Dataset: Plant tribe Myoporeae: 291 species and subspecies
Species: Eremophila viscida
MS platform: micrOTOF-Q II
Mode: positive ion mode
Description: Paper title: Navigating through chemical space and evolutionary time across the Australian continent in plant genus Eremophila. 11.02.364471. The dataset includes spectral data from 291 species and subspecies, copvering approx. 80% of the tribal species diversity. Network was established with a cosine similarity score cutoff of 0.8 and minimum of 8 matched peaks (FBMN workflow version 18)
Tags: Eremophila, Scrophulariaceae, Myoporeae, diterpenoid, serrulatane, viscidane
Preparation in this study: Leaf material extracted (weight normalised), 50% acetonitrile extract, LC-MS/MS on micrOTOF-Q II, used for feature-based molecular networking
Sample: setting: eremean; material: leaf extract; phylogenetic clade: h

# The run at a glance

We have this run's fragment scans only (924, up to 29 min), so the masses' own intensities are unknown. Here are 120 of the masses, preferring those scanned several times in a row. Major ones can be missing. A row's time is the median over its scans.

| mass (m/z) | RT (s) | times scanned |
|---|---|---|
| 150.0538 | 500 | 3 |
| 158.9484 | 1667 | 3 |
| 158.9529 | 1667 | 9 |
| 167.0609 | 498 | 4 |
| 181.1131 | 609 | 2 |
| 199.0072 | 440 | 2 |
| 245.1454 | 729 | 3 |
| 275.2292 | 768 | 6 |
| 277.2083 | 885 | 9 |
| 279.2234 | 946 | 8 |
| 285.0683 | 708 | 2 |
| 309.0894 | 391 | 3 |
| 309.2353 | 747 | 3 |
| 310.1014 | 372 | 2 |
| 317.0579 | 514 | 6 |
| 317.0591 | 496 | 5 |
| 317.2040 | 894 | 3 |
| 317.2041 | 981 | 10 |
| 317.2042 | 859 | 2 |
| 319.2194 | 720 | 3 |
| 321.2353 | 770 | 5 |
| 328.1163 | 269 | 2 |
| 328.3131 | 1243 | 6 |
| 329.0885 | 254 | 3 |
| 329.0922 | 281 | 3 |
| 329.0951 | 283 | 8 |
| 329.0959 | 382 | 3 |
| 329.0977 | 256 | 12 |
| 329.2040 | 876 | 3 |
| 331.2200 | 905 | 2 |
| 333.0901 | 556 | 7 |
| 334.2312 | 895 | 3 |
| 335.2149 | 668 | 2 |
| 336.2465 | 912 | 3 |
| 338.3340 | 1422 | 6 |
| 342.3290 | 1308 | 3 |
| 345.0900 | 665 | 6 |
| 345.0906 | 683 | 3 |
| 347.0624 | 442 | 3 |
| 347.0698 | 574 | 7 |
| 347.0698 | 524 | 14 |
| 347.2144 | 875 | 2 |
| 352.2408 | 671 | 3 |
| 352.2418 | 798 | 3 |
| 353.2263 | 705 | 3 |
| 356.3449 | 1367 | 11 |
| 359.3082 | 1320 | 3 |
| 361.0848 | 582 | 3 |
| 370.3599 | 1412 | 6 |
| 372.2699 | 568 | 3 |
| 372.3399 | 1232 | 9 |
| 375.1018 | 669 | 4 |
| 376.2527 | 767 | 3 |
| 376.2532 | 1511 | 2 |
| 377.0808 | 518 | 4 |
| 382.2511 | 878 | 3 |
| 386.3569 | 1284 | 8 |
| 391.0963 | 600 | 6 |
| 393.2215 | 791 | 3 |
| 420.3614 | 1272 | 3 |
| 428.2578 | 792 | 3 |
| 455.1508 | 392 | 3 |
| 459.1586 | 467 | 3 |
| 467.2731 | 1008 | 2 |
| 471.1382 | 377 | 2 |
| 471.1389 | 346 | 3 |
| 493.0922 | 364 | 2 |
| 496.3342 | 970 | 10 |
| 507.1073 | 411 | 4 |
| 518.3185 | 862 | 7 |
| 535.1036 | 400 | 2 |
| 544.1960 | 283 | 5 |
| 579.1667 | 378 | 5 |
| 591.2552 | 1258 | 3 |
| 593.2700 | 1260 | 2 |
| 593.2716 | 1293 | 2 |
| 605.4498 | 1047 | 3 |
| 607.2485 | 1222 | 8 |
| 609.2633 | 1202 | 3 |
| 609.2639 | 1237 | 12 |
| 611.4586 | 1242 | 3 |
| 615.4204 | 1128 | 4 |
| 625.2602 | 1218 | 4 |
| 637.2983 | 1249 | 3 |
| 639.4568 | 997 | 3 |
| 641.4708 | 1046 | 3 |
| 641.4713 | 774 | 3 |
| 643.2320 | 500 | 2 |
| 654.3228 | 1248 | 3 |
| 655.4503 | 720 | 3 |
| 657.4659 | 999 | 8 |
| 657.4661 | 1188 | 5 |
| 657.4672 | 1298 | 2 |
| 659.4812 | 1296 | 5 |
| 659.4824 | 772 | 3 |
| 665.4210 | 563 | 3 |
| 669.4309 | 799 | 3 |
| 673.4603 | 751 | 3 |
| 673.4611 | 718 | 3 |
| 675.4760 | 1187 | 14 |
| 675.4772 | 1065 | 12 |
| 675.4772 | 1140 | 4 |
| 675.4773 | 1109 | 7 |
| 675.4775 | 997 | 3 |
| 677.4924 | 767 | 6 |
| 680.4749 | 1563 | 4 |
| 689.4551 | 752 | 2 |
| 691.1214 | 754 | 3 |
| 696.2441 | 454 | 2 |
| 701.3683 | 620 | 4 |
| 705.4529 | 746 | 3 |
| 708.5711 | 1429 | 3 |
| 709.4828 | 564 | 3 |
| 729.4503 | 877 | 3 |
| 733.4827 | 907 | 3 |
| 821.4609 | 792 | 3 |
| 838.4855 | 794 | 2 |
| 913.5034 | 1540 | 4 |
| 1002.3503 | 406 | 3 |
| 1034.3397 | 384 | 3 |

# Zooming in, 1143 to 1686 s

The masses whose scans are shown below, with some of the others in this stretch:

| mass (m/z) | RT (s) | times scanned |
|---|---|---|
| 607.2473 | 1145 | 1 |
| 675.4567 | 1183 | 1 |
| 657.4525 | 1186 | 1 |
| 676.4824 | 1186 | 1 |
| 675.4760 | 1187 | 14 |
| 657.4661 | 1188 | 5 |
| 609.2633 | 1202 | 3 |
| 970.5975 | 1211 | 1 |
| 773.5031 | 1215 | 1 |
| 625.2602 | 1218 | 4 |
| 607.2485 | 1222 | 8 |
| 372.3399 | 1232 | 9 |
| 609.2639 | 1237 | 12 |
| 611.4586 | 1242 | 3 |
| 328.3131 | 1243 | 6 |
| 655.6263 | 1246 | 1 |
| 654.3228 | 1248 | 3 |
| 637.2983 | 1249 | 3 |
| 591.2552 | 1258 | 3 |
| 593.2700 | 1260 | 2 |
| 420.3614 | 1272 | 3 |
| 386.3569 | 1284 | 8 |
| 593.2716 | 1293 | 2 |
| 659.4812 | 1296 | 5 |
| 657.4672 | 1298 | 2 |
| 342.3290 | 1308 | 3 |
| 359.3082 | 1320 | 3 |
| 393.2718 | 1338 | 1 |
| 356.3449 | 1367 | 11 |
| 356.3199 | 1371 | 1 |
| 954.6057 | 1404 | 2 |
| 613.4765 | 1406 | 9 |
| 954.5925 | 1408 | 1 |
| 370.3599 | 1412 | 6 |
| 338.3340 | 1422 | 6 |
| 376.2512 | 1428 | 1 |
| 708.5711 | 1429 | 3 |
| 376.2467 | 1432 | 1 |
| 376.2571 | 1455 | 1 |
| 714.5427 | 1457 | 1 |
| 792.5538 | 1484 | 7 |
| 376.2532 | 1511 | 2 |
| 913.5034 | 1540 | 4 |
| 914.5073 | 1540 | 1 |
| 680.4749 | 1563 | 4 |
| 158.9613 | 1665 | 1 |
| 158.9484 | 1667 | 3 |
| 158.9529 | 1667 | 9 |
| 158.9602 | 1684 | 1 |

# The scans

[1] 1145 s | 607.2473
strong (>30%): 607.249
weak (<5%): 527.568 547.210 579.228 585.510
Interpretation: Tentative composition C32H40NaO10+. A better scan would help confirm this.

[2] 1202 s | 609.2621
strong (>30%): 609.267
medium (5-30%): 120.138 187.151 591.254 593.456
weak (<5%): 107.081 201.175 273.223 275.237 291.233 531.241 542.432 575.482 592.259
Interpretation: Tentative composition C32H42NaO10+. A better scan would help confirm this. (p = 0.64).
Peak formulas, by exact mass:
609.267 precursor
591.254 C32H40NaO9+
531.241 C32H35O7+
291.233 C19H31O2+
273.223 C19H29O+

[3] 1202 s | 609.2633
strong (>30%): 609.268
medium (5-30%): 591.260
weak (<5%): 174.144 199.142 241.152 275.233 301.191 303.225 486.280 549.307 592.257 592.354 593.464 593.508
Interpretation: Tentative composition C32H42NaO10+. A better scan would help confirm this.

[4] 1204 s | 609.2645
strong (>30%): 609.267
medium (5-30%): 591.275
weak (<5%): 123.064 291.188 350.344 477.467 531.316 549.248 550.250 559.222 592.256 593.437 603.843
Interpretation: Tentative composition C32H42NaO10+. A better scan would help confirm this.

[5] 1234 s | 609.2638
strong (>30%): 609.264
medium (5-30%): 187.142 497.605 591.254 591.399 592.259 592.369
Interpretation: Tentative composition C32H42NaO10+. A better scan would help confirm this.

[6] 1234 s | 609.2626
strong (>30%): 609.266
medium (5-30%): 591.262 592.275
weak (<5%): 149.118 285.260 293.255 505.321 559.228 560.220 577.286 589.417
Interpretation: Tentative composition C32H42NaO10+. A better scan would help confirm this. (p = 0.76).
Peak formulas, by exact mass:
609.266 precursor
591.262 C32H40NaO9+
285.260 C21H33+
149.118 C7H17O3+

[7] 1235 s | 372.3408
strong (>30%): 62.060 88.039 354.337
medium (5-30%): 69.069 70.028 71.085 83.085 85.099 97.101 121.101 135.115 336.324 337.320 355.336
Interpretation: Likely formula C22H45NO3 ([M+H]+, ion C22H46NO3+). (p = 0.74).
Peak formulas, by exact mass:
354.337 C22H44NO2+
336.324 C22H42NO+
121.101 C9H13+
97.101 C7H13+
88.039 C3H6NO2+
83.085 C6H11+
71.085 C5H11+
70.028 C3H4NO+
69.069 C5H9+
62.060 C2H8NO+

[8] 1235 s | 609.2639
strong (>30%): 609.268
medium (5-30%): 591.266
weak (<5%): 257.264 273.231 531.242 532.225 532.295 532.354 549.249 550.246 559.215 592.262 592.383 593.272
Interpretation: Tentative composition C32H42NaO10+. A better scan would help confirm this.

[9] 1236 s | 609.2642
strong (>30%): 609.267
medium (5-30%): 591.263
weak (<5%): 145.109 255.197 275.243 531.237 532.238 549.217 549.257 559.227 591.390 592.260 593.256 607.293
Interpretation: Tentative composition C32H42NaO10+. A better scan would help confirm this. (p = 0.77).
Peak formulas, by exact mass:
609.267 precursor
591.263 C32H40NaO9+
255.197 C15H27O3+

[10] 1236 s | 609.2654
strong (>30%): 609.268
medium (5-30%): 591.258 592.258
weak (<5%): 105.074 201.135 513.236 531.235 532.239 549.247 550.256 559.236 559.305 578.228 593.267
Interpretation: Tentative composition C32H42NaO10+. A better scan would help confirm this. (p = 0.74).
Peak formulas, by exact mass:
609.268 precursor
591.258 C32H40NaO9+

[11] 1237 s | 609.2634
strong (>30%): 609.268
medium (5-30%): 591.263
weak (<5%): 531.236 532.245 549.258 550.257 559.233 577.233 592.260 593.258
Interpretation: Tentative composition C32H42NaO10+. A better scan would help confirm this.

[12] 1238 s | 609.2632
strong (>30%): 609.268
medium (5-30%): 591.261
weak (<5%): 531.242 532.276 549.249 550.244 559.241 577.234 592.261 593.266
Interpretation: Tentative composition C32H42NaO10+. A better scan would help confirm this. (p = 0.74).
Peak formulas, by exact mass:
609.268 precursor
591.261 C32H40NaO9+
577.234 C31H38NaO9+
531.242 C32H35O7+

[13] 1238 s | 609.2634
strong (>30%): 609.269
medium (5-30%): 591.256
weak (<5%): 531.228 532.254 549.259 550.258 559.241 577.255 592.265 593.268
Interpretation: Tentative composition C32H42NaO10+. A better scan would help confirm this. (p = 0.74).
Peak formulas, by exact mass:
609.269 precursor
591.256 C32H40NaO9+

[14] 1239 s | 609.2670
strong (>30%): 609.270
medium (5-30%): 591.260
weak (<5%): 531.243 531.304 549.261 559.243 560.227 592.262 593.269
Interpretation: Tentative composition C32H42NaO10+. A better scan would help confirm this. (p = 0.74).
Peak formulas, by exact mass:
609.270 precursor
591.260 C32H40NaO9+
531.243 C32H35O7+

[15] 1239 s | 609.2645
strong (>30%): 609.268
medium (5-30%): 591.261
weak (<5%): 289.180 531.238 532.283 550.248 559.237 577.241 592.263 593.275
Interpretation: Tentative composition C32H42NaO10+. A better scan would help confirm this. (p = 0.75).
Peak formulas, by exact mass:
609.268 precursor
591.261 C32H40NaO9+
577.241 C31H38NaO9+

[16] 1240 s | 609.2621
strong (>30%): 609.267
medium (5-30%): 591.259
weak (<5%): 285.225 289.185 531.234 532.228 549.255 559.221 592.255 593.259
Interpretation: Tentative composition C32H42NaO10+. A better scan would help confirm this. (p = 0.74).
Peak formulas, by exact mass:
609.267 precursor
591.259 C32H40NaO9+

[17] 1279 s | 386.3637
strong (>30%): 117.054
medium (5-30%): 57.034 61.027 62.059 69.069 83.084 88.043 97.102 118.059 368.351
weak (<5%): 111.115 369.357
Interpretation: Tentative composition C23H48NO3+. (p = 0.80).
Peak formulas, by exact mass:
368.351 C23H46NO2+
117.054 C5H9O3+
97.102 C7H13+
83.084 C6H11+
69.069 C5H9+
62.059 C2H8NO+
61.027 C2H5O2+
57.034 C3H5O+

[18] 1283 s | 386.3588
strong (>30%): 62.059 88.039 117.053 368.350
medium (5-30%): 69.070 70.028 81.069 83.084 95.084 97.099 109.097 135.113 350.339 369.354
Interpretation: Tentative composition C23H48NO3+. A better scan would help confirm this. (p = 0.76).
Peak formulas, by exact mass:
368.350 C23H46NO2+
350.339 C23H44NO+
117.053 C5H9O3+
95.084 C7H11+
88.039 C3H6NO2+
83.084 C6H11+
81.069 C6H9+
70.028 C3H4NO+
69.070 C5H9+
62.059 C2H8NO+

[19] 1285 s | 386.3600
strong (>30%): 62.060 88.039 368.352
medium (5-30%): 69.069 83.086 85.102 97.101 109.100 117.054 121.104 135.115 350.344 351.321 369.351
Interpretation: Tentative composition C23H48NO3+. A better scan would help confirm this. (p = 0.78).
Peak formulas, by exact mass:
368.352 C23H46NO2+
350.344 C23H44NO+
135.115 C10H15+
117.054 C5H9O3+
109.100 C8H13+
97.101 C7H13+
88.039 C3H6NO2+
85.102 C6H13+
83.086 C6H11+
69.069 C5H9+
62.060 C2H8NO+

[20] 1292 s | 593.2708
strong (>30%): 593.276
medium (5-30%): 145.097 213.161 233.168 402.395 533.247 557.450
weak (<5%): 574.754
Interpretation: Tentative composition C32H42NaO9+. A better scan would help confirm this.

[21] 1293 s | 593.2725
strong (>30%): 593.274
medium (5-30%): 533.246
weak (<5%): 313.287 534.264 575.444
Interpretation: Tentative composition C32H42NaO9+. (p = 0.81).
Peak formulas, by exact mass:
593.274 precursor
533.246 C30H38NaO7+

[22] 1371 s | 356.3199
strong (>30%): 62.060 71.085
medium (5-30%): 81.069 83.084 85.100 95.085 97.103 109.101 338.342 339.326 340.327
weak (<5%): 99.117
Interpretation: Likely formula C21H41NO3 ([M+H]+, ion C21H42NO3+). (p = 0.89).
Chance of each structure for C21H41NO3 [M+H]+:
7% CCCCCCCCCC(=O)CCCCCCCCC(=O)NCCO (in silico)
3% CCCCCCCCC(=O)CCCCCCCCCC(=O)NCCO (in silico)
90% not listed
Peak formulas, by exact mass:
109.101 C8H13+
99.117 C7H15+
95.085 C7H11+
85.100 C6H13+
81.069 C6H9+
71.085 C5H11+
62.060 C2H8NO+

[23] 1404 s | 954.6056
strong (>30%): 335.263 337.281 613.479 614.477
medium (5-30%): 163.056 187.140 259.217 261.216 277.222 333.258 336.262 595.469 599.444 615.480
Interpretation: Tentative composition C51H89NO13P+. (p = 0.71).
Peak formulas, by exact mass:
336.262 C17H39NO3P+

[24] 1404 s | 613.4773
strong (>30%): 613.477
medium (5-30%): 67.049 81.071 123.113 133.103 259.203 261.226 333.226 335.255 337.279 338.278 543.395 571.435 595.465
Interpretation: Tentative composition C39H65O5+.

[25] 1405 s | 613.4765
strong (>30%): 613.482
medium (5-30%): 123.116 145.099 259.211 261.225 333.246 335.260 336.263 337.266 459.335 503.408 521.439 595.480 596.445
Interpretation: Tentative composition C39H65O5+.

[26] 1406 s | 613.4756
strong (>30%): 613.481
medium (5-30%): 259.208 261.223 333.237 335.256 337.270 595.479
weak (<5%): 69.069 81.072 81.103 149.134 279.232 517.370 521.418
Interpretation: Tentative composition C39H65O5+.
Peak formulas, by exact mass:
613.481 precursor
595.479 C39H63O4+
521.418 C32H57O5+
337.270 C21H37O3+
335.256 C21H35O3+
279.232 C18H31O2+
261.223 C18H29O+
259.208 C18H27O+
69.069 C5H9+

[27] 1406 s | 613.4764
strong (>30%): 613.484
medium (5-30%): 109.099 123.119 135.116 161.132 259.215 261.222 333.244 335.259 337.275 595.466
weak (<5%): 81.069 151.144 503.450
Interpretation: Tentative composition C39H65O5+.
Peak formulas, by exact mass:
613.484 precursor
595.466 C39H63O4+
503.450 C33H59O3+
337.275 C21H37O3+
335.259 C21H35O3+
333.244 C21H33O3+
261.222 C18H29O+
161.132 C12H17+
135.116 C10H15+
109.099 C8H13+
81.069 C6H9+

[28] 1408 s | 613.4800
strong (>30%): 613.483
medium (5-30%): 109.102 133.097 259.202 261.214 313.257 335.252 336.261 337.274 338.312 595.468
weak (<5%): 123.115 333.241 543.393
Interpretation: Tentative composition C39H65O5+.

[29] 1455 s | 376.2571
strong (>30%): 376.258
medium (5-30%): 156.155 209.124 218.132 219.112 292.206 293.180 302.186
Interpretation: [M+H]+ of C21H33N3O3; a weak lead is CC(C)(C)C(=O)Nc1cc(NC(=O)C(C)(C)C)cc(NC(=O)C(C)(C)C)c1 or something close to it. (p = 0.52).
Chance of each structure for C21H33N3O3 [M+H]+:
33% CC(C)(C)C(=O)Nc1cc(NC(=O)C(C)(C)C)cc(NC(=O)C(C)(C)C)c1
10% N-[3,5-bis(2-methylbutanoylamino)phenyl]-2-methylbutanamide, CCC(C)C(=O)Nc1cc(NC(=O)C(C)CC)cc(NC(=O)C(C)CC)c1
3% CC(C)(C)C(=O)Nc1ccc(NC(=O)C(C)(C)C)c(NC(=O)C(C)(C)C)c1
54% not listed
Peak formulas, by exact mass:
376.258 precursor
302.186 C17H24N3O2+
219.112 C12H15N2O2+

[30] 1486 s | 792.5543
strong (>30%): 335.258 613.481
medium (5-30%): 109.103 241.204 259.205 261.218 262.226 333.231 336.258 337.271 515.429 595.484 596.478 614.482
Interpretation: Tentative composition C45H79NO8P+. (p = 0.51).
Peak formulas, by exact mass:
337.271 C21H37O3+
335.258 C21H35O3+
261.218 C18H29O+
259.205 C18H27O+
109.103 C8H13+

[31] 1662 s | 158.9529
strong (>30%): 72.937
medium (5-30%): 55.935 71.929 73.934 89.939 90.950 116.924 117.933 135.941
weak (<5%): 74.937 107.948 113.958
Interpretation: Likely inorganic or metal-containing ion. (p = 0.80)

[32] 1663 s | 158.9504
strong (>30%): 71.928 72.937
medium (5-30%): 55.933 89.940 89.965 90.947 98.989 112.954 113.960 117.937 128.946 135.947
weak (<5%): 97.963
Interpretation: Likely inorganic or metal-containing ion. (p = 0.80)

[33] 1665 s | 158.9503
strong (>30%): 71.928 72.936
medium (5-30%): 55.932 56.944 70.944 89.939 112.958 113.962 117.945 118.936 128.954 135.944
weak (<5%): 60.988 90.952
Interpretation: Likely inorganic or metal-containing ion. (p = 0.80)

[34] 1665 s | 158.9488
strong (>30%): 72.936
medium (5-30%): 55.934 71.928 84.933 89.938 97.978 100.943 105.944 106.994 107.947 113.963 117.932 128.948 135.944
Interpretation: Likely inorganic or metal-containing ion. (p = 0.80)

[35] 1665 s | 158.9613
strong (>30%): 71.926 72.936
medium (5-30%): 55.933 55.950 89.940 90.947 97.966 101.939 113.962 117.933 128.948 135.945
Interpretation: Likely salt cluster ion. (p = 0.80)

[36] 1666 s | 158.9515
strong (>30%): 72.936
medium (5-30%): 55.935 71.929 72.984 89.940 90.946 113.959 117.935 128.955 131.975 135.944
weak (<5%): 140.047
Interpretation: Likely inorganic or metal-containing ion. (p = 0.80)

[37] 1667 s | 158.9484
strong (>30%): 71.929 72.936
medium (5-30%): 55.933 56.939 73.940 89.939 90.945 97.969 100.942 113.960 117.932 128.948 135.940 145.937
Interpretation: Likely inorganic or metal-containing ion. (p = 0.80)

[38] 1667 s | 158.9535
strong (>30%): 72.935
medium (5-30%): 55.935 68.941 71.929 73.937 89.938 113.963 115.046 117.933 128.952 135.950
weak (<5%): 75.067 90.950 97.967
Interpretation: Likely inorganic or metal-containing ion. (p = 0.80)

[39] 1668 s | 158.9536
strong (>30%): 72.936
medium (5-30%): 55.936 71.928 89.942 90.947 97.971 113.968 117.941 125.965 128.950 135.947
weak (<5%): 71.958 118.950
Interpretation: Likely inorganic or metal-containing ion. (p = 0.80)

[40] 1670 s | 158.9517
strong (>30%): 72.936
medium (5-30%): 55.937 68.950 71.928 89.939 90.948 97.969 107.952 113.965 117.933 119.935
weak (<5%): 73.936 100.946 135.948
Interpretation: Likely inorganic or metal-containing ion. (p = 0.80)

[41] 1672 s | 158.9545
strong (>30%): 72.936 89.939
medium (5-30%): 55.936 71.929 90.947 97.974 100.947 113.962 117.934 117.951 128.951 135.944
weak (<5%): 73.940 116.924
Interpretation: Likely inorganic or metal-containing ion. (p = 0.80)

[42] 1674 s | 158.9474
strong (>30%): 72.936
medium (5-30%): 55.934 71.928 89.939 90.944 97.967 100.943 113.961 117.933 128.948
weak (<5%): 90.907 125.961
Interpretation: Likely inorganic or metal-containing ion. (p = 0.80)

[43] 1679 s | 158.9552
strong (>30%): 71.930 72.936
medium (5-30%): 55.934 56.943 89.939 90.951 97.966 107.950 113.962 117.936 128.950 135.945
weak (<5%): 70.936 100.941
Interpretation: Likely inorganic or metal-containing ion. (p = 0.80)

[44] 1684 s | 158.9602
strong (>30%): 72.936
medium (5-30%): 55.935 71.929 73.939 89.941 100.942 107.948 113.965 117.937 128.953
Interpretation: Likely inorganic or metal-containing ion. (p = 0.80)

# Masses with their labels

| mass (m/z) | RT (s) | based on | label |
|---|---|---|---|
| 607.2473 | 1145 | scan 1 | tentatively C32H40NaO10+ |
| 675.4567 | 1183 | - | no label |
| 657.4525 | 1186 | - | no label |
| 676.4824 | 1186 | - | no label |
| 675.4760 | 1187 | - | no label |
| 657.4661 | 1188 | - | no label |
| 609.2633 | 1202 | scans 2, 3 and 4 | tentatively C32H42NaO10+ |
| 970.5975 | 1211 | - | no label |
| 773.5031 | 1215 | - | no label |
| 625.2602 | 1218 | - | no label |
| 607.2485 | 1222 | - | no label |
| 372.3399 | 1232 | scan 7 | probably C22H45NO3 [M+H]+ |
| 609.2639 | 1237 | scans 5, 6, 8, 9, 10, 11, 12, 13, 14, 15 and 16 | tentatively C32H42NaO10+ |
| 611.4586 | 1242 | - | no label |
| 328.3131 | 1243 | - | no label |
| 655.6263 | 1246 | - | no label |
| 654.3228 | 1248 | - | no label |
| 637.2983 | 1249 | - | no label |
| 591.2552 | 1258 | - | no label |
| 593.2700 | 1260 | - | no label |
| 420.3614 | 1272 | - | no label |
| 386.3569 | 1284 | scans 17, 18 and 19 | tentatively C23H48NO3+ |
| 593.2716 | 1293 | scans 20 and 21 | tentatively C32H42NaO9+ |
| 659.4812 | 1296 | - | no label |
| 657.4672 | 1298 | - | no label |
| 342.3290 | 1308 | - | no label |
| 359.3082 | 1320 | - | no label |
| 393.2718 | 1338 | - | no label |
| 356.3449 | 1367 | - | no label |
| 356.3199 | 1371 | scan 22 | probably C21H41NO3 [M+H]+ |
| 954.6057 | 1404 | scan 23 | tentatively C51H89NO13P+ |
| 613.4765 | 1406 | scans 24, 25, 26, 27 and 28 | tentatively C39H65O5+ |
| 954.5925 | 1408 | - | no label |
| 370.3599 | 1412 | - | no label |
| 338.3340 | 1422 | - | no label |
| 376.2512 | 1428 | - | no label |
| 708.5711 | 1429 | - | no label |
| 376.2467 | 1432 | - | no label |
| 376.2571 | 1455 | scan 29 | tentatively CC(C)(C)C(=O)Nc1cc(NC(=O)C(C)(C)C)cc(NC(=O)C(C)(C)C)c1 or an isomer, C21H33N3O3 [M+H]+, usually a lab contaminant |
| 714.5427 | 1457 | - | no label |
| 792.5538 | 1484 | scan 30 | tentatively C45H79NO8P+ |
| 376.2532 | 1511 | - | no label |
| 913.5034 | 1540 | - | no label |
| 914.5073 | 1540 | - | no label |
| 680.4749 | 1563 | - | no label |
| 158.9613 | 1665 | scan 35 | probably a salt cluster ion |
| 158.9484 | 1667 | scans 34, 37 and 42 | probably an inorganic or metal-containing ion |
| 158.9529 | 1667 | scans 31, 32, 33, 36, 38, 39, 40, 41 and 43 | probably an inorganic or metal-containing ion |
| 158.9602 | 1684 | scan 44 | probably an inorganic or metal-containing ion |